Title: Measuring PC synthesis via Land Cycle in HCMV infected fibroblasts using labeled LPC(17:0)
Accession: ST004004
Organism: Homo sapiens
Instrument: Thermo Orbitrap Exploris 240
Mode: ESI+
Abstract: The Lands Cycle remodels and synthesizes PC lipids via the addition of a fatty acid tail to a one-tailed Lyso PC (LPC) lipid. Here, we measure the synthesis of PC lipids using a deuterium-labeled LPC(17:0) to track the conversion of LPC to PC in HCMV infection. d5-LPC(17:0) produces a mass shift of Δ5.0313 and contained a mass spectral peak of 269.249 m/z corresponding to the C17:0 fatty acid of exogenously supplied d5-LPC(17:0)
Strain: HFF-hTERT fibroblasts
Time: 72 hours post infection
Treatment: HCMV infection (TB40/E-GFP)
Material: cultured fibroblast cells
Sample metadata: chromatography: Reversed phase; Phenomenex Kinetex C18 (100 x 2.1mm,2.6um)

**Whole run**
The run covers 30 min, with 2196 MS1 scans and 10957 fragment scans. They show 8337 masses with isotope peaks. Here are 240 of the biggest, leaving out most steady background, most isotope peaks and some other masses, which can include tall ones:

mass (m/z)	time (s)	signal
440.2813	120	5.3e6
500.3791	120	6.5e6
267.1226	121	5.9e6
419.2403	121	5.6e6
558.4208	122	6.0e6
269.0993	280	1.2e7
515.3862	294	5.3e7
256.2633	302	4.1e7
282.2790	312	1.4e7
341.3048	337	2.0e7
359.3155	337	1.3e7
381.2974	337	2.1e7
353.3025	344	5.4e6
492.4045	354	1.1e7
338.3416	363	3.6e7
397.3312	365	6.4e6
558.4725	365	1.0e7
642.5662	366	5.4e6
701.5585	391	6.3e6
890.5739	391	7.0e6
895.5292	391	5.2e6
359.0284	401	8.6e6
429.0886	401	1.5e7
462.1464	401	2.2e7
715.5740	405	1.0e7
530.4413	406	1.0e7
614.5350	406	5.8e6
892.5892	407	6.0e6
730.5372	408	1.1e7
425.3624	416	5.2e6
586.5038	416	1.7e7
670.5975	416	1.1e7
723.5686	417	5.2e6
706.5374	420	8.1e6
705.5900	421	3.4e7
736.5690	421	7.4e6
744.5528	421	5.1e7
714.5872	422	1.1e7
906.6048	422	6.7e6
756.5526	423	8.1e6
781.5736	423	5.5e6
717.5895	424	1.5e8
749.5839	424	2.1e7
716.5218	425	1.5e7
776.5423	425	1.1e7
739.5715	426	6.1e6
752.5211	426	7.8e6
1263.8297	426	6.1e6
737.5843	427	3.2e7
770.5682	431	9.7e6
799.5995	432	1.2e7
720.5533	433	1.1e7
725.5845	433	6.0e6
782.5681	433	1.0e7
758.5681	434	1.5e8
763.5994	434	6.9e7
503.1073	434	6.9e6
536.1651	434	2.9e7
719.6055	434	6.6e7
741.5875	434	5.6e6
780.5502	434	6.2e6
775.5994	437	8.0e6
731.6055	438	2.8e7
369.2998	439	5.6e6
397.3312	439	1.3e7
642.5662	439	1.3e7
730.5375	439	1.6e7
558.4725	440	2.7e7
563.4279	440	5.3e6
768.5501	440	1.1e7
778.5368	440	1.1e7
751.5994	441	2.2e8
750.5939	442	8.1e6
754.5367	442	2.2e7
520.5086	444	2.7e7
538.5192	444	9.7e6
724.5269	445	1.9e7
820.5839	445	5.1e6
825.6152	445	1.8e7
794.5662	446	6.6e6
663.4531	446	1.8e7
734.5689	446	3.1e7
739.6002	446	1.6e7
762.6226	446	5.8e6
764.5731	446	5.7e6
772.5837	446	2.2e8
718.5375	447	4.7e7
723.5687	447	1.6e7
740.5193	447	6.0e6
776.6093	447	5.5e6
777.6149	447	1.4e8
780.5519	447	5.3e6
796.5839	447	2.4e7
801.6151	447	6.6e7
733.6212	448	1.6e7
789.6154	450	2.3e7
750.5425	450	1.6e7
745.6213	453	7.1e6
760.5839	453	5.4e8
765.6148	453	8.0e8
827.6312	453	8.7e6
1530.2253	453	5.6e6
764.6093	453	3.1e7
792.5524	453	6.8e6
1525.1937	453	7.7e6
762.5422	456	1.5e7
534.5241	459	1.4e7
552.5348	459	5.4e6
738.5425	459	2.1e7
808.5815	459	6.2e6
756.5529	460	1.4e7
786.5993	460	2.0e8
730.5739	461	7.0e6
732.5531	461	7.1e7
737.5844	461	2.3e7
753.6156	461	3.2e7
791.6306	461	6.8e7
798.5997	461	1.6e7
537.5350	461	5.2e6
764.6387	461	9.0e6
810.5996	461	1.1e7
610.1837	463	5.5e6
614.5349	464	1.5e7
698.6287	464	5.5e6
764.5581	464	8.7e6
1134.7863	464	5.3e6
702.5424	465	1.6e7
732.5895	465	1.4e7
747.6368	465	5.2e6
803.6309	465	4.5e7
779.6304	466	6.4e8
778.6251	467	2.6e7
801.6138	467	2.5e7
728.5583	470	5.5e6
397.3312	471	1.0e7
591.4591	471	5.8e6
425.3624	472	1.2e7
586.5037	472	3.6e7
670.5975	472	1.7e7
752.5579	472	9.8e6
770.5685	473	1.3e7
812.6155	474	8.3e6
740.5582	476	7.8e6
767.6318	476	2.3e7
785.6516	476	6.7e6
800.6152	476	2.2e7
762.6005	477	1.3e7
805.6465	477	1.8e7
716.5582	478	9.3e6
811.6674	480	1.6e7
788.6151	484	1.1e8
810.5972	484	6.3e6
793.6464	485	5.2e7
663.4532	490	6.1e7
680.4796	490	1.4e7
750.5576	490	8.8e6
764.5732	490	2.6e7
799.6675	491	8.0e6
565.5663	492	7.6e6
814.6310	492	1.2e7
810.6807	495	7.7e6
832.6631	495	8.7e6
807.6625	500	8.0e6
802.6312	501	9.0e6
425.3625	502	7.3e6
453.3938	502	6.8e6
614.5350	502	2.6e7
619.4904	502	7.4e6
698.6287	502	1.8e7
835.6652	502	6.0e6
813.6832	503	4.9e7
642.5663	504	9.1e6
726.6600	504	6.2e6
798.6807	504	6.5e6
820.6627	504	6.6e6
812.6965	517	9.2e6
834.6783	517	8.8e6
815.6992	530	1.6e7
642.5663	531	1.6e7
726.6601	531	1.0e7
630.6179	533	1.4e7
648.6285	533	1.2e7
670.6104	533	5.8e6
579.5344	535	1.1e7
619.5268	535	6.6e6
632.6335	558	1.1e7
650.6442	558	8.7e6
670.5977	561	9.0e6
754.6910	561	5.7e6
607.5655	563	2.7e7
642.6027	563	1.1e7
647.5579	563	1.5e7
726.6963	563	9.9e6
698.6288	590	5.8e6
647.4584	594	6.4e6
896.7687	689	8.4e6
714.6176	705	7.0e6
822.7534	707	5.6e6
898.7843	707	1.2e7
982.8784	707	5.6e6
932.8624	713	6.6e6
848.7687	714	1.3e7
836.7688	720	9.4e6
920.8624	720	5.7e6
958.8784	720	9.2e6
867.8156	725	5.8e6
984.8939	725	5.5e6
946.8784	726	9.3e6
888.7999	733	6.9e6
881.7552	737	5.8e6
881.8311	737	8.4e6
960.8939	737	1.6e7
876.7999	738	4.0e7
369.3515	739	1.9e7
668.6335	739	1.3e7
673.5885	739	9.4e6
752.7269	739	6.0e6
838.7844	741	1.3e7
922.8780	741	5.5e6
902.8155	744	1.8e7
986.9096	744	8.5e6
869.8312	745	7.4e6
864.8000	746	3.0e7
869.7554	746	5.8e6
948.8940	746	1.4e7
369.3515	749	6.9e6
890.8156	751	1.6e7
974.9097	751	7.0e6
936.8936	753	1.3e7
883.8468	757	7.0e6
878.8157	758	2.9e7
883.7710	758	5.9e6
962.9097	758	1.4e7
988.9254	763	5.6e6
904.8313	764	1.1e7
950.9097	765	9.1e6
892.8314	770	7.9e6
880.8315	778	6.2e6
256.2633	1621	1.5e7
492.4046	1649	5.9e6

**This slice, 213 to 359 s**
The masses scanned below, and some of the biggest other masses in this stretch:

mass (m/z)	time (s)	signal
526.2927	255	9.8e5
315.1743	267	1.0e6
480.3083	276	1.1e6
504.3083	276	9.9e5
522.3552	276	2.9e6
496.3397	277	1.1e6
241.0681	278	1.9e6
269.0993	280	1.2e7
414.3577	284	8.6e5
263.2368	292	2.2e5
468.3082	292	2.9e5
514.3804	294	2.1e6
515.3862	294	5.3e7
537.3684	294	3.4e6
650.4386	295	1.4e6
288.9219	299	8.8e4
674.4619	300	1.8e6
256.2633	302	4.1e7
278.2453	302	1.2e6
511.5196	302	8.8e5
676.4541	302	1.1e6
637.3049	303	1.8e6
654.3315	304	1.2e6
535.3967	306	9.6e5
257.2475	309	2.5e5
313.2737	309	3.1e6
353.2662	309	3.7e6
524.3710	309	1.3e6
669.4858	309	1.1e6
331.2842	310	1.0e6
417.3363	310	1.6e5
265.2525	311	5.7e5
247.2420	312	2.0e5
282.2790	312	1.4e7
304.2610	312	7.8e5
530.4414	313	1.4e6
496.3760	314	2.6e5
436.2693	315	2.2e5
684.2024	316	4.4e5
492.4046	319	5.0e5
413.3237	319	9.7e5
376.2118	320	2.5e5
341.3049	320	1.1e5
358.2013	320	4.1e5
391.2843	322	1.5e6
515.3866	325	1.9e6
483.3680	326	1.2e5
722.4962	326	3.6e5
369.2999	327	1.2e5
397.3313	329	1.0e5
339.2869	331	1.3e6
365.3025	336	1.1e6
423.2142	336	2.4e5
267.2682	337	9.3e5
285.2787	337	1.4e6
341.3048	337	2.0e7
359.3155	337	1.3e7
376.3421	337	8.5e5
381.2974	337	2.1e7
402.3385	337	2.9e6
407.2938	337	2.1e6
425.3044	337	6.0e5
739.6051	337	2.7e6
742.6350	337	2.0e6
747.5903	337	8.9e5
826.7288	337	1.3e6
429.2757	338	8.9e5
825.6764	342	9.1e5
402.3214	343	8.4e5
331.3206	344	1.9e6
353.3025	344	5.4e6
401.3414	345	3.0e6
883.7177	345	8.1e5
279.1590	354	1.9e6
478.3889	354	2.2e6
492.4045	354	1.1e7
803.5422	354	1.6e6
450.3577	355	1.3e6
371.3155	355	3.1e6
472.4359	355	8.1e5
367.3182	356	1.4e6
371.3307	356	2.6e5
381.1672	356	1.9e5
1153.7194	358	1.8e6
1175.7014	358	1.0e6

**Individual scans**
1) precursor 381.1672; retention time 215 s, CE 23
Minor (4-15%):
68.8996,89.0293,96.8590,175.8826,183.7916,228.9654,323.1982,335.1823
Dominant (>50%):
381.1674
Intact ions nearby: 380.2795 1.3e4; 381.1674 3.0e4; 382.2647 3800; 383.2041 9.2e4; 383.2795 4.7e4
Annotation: Best ion formula, uncertain: C21H26NaO5+. This ion alone may not settle the call.

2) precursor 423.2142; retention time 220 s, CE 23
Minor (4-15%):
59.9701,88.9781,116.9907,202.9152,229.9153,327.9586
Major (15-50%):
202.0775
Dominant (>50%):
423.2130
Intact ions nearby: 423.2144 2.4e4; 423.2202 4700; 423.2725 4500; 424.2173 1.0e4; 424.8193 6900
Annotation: Candidate ion formulas, none certain: C20H36ClO7+, score 0.13. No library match.

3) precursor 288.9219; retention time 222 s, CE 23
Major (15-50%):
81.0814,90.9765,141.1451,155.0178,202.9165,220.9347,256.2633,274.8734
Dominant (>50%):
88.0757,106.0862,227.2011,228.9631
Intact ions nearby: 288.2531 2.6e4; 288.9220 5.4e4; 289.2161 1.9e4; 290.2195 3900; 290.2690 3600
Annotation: Likely inorganic or metal-containing ion. A better scan would help confirm this. Confidence 0.78.

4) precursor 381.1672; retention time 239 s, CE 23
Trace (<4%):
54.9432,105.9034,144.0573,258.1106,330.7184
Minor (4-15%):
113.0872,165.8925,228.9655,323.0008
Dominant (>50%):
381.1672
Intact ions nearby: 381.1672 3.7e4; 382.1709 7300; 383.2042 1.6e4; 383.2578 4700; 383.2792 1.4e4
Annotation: Best ion formula, uncertain: C21H26NaO5+. This ion alone may not settle the call.

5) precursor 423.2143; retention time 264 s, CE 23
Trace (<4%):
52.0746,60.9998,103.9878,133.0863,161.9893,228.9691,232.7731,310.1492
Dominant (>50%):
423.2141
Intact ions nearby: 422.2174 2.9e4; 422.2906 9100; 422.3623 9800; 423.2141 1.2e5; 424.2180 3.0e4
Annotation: Best ion formula, uncertain: C24H32NaO5+. This ion alone may not settle the call.

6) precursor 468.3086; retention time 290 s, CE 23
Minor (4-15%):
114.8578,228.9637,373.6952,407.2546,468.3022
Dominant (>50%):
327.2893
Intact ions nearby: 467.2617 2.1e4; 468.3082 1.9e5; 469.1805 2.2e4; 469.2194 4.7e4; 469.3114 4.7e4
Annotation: [M+H]+ of LPE 17:0, C22H46NO7P (rule-based lipid annotation).
Annotated peaks:
  327.2893 = C20H39O3+
  407.2546 = C20H40O6P+

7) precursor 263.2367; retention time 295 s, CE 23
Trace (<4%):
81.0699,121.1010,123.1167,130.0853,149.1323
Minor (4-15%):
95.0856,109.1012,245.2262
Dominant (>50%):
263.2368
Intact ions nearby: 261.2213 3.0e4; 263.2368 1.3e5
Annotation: The ion is C18H31O+. A better scan would help confirm this. Confidence 0.97.
Annotated peaks:
  81.0699 = C6H9+
  95.0856 = C7H11+
  109.1012 = C8H13+
  121.1010 = C9H13+
  123.1167 = C9H15+
  149.1323 = C11H17+
  245.2262 = C18H29+
  263.2368 = C18H31O+ (precursor)

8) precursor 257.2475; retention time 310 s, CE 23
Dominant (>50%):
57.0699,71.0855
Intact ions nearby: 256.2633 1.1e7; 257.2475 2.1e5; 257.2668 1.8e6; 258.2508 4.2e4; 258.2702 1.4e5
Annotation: The ion is C16H33O2+. Confidence 1.00.
Ranked candidates for C16H32O2 [M+H]+:
  16% Butyl laurate, CCCCCCCCCCCC(=O)OCCCC
  12% Methyl pentadecanoate, CCCCCCCCCCCCCCC(=O)OC
  7% Palmitic acid, CCCCCCCCCCCCCCCC(=O)O
  5% Tetradecyl acetate, CCCCCCCCCCCCCCOC(C)=O
  60% something else
Annotated peaks:
  57.0699 = C4H9+
  71.0855 = C5H11+

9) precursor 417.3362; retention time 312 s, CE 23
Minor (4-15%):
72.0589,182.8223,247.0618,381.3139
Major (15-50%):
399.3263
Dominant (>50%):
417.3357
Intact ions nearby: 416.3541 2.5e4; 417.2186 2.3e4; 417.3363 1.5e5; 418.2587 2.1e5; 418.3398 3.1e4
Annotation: The ion is C27H45O3+.

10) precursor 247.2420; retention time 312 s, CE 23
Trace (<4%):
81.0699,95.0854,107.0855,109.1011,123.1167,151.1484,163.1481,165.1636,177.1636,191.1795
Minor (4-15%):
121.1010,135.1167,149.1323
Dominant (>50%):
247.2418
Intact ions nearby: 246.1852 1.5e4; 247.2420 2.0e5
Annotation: The ion is C18H31+. Confidence 1.00.
Annotated peaks:
  81.0699 = C6H9+
  95.0854 = C7H11+
  107.0855 = C8H11+
  109.1011 = C8H13+
  121.1010 = C9H13+
  123.1167 = C9H15+
  135.1167 = C10H15+
  149.1323 = C11H17+
  151.1484 = C11H19+
  163.1481 = C12H19+
  165.1636 = C12H21+
  177.1636 = C13H21+
  191.1795 = C14H23+
  247.2418 = C18H31+ (precursor)

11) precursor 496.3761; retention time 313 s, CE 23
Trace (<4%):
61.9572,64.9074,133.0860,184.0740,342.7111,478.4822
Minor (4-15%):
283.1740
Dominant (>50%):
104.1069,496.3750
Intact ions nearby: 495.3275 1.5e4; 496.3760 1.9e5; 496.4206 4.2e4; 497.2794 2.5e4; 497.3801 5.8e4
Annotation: Ion C25H55NO6P+, likely [M+H]+ of C25H54NO6P; structure open. Confidence 0.97. Likely class: Glycerophospholipids.
Ranked candidates for C25H54NO6P [M+H]+:
  10% 1-O-Hexadecyl-2-O-methyl-rac-glycero-3-phosphocholine, CCCCCCCCCCCCCCCCOCC(COP(=O)([O-])OCC[N+](C)(C)C)OC
  6% 1-O-hexadecyl-2-C-methyl-3-phosphatidylcholine, CCCCCCCCCCCCCCCCOCC(C)(O)COP(=O)([O-])OCC[N+](C)(C)C
  84% something else
Annotated peaks:
  104.1069 = C5H14NO+
  184.0740 = C5H15NO4P+
  496.3750 = C25H55NO6P+ (precursor)

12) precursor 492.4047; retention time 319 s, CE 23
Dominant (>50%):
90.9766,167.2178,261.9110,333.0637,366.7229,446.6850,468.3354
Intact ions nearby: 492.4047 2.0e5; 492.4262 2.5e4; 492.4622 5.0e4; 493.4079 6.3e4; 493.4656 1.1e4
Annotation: Best ion formula, uncertain: C30H54NO4+. A better scan would help confirm this. Much of the strong signal is not assigned to this ion.

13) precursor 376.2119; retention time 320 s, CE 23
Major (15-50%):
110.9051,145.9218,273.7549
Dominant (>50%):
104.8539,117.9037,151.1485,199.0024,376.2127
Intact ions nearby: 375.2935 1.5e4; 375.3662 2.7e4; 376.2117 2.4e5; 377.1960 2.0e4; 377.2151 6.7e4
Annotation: Best ion formula, uncertain: C21H30NO5+. This ion alone may not settle the call.

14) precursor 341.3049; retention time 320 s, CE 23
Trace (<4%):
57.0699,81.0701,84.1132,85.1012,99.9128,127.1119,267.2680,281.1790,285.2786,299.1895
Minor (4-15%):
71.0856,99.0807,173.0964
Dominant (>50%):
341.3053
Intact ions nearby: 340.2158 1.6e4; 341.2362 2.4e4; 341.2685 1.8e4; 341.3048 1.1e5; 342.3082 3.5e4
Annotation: The ion is C21H41O3+. Confidence 0.94.
Annotated peaks:
  57.0699 = C4H9+
  71.0856 = C5H11+
  81.0701 = C6H9+
  85.1012 = C6H13+
  99.0807 = C6H11O+
  127.1119 = C8H15O+
  267.2680 = C18H35O+
  285.2786 = C18H37O2+
  341.3053 = C21H41O3+ (precursor)

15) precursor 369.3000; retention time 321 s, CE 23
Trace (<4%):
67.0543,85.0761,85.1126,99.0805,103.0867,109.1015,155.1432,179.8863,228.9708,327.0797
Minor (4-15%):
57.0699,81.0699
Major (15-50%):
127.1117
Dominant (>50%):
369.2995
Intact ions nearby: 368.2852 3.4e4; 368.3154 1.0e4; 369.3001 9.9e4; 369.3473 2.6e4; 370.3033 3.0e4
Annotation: Best ion formula, uncertain: C22H41O4+.
Annotated peaks:
  57.0699 = C4H9+
  67.0543 = C5H7+
  81.0699 = C6H9+
  99.0805 = C6H11O+
  109.1015 = C8H13+
  127.1117 = C8H15O+
  155.1432 = C10H19O+
  369.2995 = C22H41O4+ (precursor)

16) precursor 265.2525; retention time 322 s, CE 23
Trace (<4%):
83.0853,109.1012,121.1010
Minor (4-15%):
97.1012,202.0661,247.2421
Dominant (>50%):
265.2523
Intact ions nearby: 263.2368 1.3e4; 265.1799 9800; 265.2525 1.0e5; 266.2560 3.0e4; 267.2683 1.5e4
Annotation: Tentatively the lipid FA 18:1 (C18H34O2, [M+H-H2O]+). Confidence 0.65.
Annotated peaks:
  83.0853 = C6H11+
  97.1012 = C7H13+
  109.1012 = C8H13+
  121.1010 = C9H13+
  247.2421 = C18H31+
  265.2523 = C18H33O+ (precursor)

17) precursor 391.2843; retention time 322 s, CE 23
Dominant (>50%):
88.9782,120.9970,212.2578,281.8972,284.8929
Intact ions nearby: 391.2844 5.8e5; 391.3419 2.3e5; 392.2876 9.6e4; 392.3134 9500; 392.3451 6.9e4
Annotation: Best ion formula, uncertain: C24H39O4+. A better scan would help confirm this. Much of the strong signal is not assigned to this ion.

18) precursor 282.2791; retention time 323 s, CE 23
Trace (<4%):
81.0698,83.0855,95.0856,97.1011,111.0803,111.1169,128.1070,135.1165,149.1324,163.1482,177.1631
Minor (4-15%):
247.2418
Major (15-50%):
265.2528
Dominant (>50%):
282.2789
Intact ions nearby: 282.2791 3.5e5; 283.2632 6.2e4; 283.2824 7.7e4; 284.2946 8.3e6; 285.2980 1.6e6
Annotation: C18H35NO, [M+H]+: FA 18:1 amide or an isomer (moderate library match). Belongs to fatty acid amide.
Annotated peaks:
  83.0855 = C6H11+
  95.0856 = C7H11+
  97.1011 = C7H13+
  111.1169 = C8H15+
  135.1165 = C10H15+
  149.1324 = C11H17+
  247.2418 = C18H31+
  265.2528 = C18H33O+
  282.2789 = C18H36NO+ (precursor)

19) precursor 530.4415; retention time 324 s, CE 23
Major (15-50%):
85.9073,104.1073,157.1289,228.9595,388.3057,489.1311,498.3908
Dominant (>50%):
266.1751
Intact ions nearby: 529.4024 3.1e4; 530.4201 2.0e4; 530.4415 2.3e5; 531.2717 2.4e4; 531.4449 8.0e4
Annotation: The ion is C30H60NO6+. A better scan would help confirm this. Confidence 0.98.
Annotated peaks:
  266.1751 = C15H24NO3+
  388.3057 = C21H42NO5+

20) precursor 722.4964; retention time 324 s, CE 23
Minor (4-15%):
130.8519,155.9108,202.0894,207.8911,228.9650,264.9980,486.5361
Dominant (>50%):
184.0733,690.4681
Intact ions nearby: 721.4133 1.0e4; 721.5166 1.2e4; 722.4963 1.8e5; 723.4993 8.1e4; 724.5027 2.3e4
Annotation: The ion is C37H73NO10P+. Confidence 0.98. Likely class: Glycerophospholipids.
Annotated peaks:
  184.0733 = C5H15NO4P+

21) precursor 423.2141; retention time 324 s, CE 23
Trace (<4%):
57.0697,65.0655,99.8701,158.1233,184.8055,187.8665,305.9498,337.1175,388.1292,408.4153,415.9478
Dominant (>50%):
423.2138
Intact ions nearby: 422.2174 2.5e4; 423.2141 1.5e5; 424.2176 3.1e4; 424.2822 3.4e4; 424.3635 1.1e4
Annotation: Best ion formula, uncertain: C19H36O8P+. May be an in-source fragment.

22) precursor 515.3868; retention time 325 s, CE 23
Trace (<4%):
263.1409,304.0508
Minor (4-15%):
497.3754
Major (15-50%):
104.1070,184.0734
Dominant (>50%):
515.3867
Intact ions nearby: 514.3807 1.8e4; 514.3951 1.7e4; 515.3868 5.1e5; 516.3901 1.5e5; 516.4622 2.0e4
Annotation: Losses from the precursor: H2O to 497.3754. No confident formula. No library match.

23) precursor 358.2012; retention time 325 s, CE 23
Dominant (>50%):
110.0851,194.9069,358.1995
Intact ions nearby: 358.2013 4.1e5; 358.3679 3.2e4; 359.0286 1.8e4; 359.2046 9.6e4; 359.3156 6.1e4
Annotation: Best ion formula, uncertain: C21H28NO4+. A better scan would help confirm this.

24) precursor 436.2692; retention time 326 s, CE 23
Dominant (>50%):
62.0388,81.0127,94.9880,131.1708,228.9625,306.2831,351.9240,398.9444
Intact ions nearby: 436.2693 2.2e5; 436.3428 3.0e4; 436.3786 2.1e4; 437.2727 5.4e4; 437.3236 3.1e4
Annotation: Best ion formula, uncertain: C24H38NO6+. A better scan would help confirm this. Much of the strong signal is not assigned to this ion.

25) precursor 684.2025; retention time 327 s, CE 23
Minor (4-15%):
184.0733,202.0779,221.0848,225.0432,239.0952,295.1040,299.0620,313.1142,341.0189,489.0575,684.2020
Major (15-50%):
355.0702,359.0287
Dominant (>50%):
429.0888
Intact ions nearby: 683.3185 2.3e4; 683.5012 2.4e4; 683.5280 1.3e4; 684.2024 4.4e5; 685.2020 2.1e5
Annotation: Likely siloxane background ion. Confidence 0.95.

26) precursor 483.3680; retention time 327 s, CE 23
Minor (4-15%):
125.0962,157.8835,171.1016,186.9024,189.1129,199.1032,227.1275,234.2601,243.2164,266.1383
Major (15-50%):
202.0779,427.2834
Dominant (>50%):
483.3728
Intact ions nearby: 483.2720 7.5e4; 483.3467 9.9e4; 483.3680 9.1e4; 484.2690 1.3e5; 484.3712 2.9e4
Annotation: No confident formula. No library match. The spectrum may be mixed.

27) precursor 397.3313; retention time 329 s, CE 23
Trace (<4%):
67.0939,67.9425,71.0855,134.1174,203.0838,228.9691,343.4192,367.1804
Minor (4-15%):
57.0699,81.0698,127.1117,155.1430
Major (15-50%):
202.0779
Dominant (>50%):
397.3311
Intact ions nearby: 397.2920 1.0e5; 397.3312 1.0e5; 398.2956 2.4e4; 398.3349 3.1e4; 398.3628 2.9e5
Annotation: Best ion formula, uncertain: C24H45O4+. Confidence 0.83. The spectrum may be mixed.
Ranked candidates for C24H44O4 [M+H]+:
  11% CCCCC(CC)C(=O)OCC1CCC(COC(=O)C(CC)CCCC)CC1
  5% CCCCC(CC)C(=O)OC1C(C)(C)C(OC(=O)C(CC)CCCC)C1(C)C
  4% bis(2-ethylhexyl) cyclohexane-1,2-dicarboxylate, CCCCC(CC)COC(=O)C1CCCCC1C(=O)OCC(CC)CCCC
  80% something else
Annotated peaks:
  57.0699 = C4H9+
  71.0855 = C5H11+
  81.0698 = C6H9+
  127.1117 = C8H15O+
  155.1430 = C10H19O+
  397.3311 = C24H45O4+ (precursor)

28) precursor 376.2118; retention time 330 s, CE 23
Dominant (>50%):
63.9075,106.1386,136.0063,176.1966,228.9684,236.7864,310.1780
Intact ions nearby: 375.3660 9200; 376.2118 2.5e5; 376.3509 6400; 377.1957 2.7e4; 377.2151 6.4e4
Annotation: Best ion formula, uncertain: C21H30NO5+. This ion alone may not settle the call. Much of the strong signal is not assigned to this ion.

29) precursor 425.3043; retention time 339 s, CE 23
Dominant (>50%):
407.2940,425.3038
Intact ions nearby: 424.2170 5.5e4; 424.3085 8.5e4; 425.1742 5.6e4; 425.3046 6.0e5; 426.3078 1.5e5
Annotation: Best ion formula, uncertain: C28H41O3+. Confidence 0.54.
Annotated peaks:
  407.2940 = C28H39O2+
  425.3038 = C28H41O3+ (precursor)

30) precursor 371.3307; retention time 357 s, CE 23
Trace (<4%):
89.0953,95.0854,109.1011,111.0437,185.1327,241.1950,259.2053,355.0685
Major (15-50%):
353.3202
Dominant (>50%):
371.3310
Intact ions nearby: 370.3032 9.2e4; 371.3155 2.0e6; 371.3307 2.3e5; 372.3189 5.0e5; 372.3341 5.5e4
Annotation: Best ion formula, uncertain: C26H43O+. Confidence 0.88. The spectrum may be mixed.
Annotated peaks:
  89.0953 = C5H13O+
  95.0854 = C7H11+
  109.1011 = C8H13+
  185.1327 = C14H17+
  241.1950 = C18H25+
  259.2053 = C18H27O+
  353.3202 = C26H41+
  371.3310 = C26H43O+ (precursor)

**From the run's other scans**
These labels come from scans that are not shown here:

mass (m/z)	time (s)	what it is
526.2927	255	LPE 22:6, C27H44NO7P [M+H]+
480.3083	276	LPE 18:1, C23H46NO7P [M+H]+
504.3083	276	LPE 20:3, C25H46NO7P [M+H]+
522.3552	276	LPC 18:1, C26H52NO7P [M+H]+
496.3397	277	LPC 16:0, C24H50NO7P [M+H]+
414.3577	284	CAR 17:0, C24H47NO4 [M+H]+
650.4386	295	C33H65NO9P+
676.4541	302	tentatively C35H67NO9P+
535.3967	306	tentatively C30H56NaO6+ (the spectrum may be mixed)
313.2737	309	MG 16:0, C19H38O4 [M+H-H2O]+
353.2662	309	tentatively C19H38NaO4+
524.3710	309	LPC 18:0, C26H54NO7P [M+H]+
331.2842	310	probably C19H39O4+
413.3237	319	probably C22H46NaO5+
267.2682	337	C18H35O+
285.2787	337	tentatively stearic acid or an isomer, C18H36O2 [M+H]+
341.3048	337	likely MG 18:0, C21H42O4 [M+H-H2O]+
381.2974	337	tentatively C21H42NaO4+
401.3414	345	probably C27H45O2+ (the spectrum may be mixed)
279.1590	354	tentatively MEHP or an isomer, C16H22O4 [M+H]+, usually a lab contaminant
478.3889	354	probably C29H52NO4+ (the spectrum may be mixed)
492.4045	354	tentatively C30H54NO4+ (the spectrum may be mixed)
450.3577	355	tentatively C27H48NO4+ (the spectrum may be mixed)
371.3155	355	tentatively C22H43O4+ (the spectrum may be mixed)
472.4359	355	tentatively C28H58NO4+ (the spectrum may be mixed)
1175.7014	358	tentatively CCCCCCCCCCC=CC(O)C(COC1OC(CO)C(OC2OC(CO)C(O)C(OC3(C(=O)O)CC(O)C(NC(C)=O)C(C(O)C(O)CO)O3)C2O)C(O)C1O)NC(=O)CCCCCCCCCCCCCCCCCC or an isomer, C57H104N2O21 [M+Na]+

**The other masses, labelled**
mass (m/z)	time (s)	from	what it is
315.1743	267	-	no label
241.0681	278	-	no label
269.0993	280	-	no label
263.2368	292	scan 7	probably C18H31O+
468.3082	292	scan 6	LPE 17:0, C22H46NO7P [M+H]+
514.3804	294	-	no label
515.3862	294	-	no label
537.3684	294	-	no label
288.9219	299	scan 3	probably an inorganic or metal-containing ion
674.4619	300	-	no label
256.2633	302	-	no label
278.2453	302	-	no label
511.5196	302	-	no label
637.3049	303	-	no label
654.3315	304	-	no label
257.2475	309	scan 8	C16H33O2+
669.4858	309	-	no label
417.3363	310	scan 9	probably C27H45O3+
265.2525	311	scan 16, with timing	tentatively FA 18:1, C18H34O2 [M+H-H2O]+, though it may just be [M+H-NH3]+ of the molecule that gives 282.2790 (tentatively FA 18:1 amide or an isomer), usually a lab contaminant
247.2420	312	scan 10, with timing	C18H31+, probably an in-source fragment of the molecule that gives 282.2790 (tentatively FA 18:1 amide or an isomer), usually a lab contaminant
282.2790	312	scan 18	tentatively FA 18:1 amide or an isomer, C18H35NO [M+H]+, usually a lab contaminant
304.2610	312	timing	probably [M+Na]+ of the molecule that gives 282.2790 (tentatively FA 18:1 amide or an isomer), usually a lab contaminant
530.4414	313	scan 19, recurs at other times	probably C30H60NO6+ (perhaps background, or a peak's tail)
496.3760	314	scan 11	probably C25H54NO6P [M+H]+
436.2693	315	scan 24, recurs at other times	tentatively C24H38NO6+ (the spectrum may be mixed) (perhaps background, or a peak's tail)
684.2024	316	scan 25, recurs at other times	probably a siloxane background ion (perhaps background, or a peak's tail)
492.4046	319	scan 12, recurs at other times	tentatively C30H54NO4+ (the spectrum may be mixed) (perhaps background, or a peak's tail)
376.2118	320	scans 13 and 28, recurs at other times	tentatively C21H30NO5+ (perhaps background, or a peak's tail)
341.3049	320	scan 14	C21H41O3+
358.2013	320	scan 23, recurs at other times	tentatively C21H28NO4+ (perhaps background, or a peak's tail)
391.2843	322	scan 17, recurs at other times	tentatively C24H39O4+ (the spectrum may be mixed) (perhaps background, or a peak's tail)
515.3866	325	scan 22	no label
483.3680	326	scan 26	no label
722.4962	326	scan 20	C37H73NO10P+
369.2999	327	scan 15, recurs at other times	tentatively C22H41O4+ (perhaps background, or a peak's tail)
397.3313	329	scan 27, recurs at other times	tentatively C24H45O4+ (the spectrum may be mixed) (perhaps background, or a peak's tail)
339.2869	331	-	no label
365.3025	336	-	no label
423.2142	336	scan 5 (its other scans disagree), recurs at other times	tentatively C24H32NaO5+ (perhaps background, or a peak's tail)
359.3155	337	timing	probably [M+H]+ of the molecule that gives 381.2974 (tentatively C21H42O4)
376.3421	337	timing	probably [M+NH4]+ of the molecule that gives 381.2974 (tentatively C21H42O4)
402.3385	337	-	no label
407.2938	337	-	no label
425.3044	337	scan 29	tentatively C28H41O3+
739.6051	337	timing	probably [2M+Na]+ of the molecule that gives 341.3048 (likely MG 18:0)
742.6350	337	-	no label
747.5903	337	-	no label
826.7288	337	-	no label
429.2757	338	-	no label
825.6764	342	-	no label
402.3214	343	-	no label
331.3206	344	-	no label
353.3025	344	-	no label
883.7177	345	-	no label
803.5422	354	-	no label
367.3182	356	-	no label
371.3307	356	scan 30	tentatively C26H43O+ (the spectrum may be mixed)
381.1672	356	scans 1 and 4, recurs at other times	tentatively C21H26NaO5+ (perhaps background, or a peak's tail)
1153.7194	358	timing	probably [M+H]+ of the molecule that gives 1175.7014 (C57H104N2O21)

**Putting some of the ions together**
- At 312 s, 3 masses probably come from one molecule, tentatively FA 18:1 amide or an isomer (C18H35NO), usually a lab contaminant: 282.2790 [M+H]+, 304.2610 [M+Na]+ and 247.2420 fragment.
- At 337 s, 2 masses probably come from one molecule, likely MG 18:0 (C21H42O4): 341.3048 [M+H-H2O]+ and 739.6051 [2M+Na]+.
- At 337 s, 3 masses probably come from one molecule, C21H42O4: 381.2974 [M+Na]+, 359.3155 [M+H]+ and 376.3421 [M+NH4]+.
- At 358 s, 2 masses probably come from one molecule, tentatively CCCCCCCCCCC=CC(O)C(COC1OC(CO)C(OC2OC(CO)C(O)C(OC3(C(=O)O)CC(O)C(NC(C)=O)C(C(O)C(O)CO)O3)C2O)C(O)C1O)NC(=O)CCCCCCCCCCCCCCCCCC or an isomer (C57H104N2O21): 1175.7014 [M+Na]+ and 1153.7194 [M+H]+.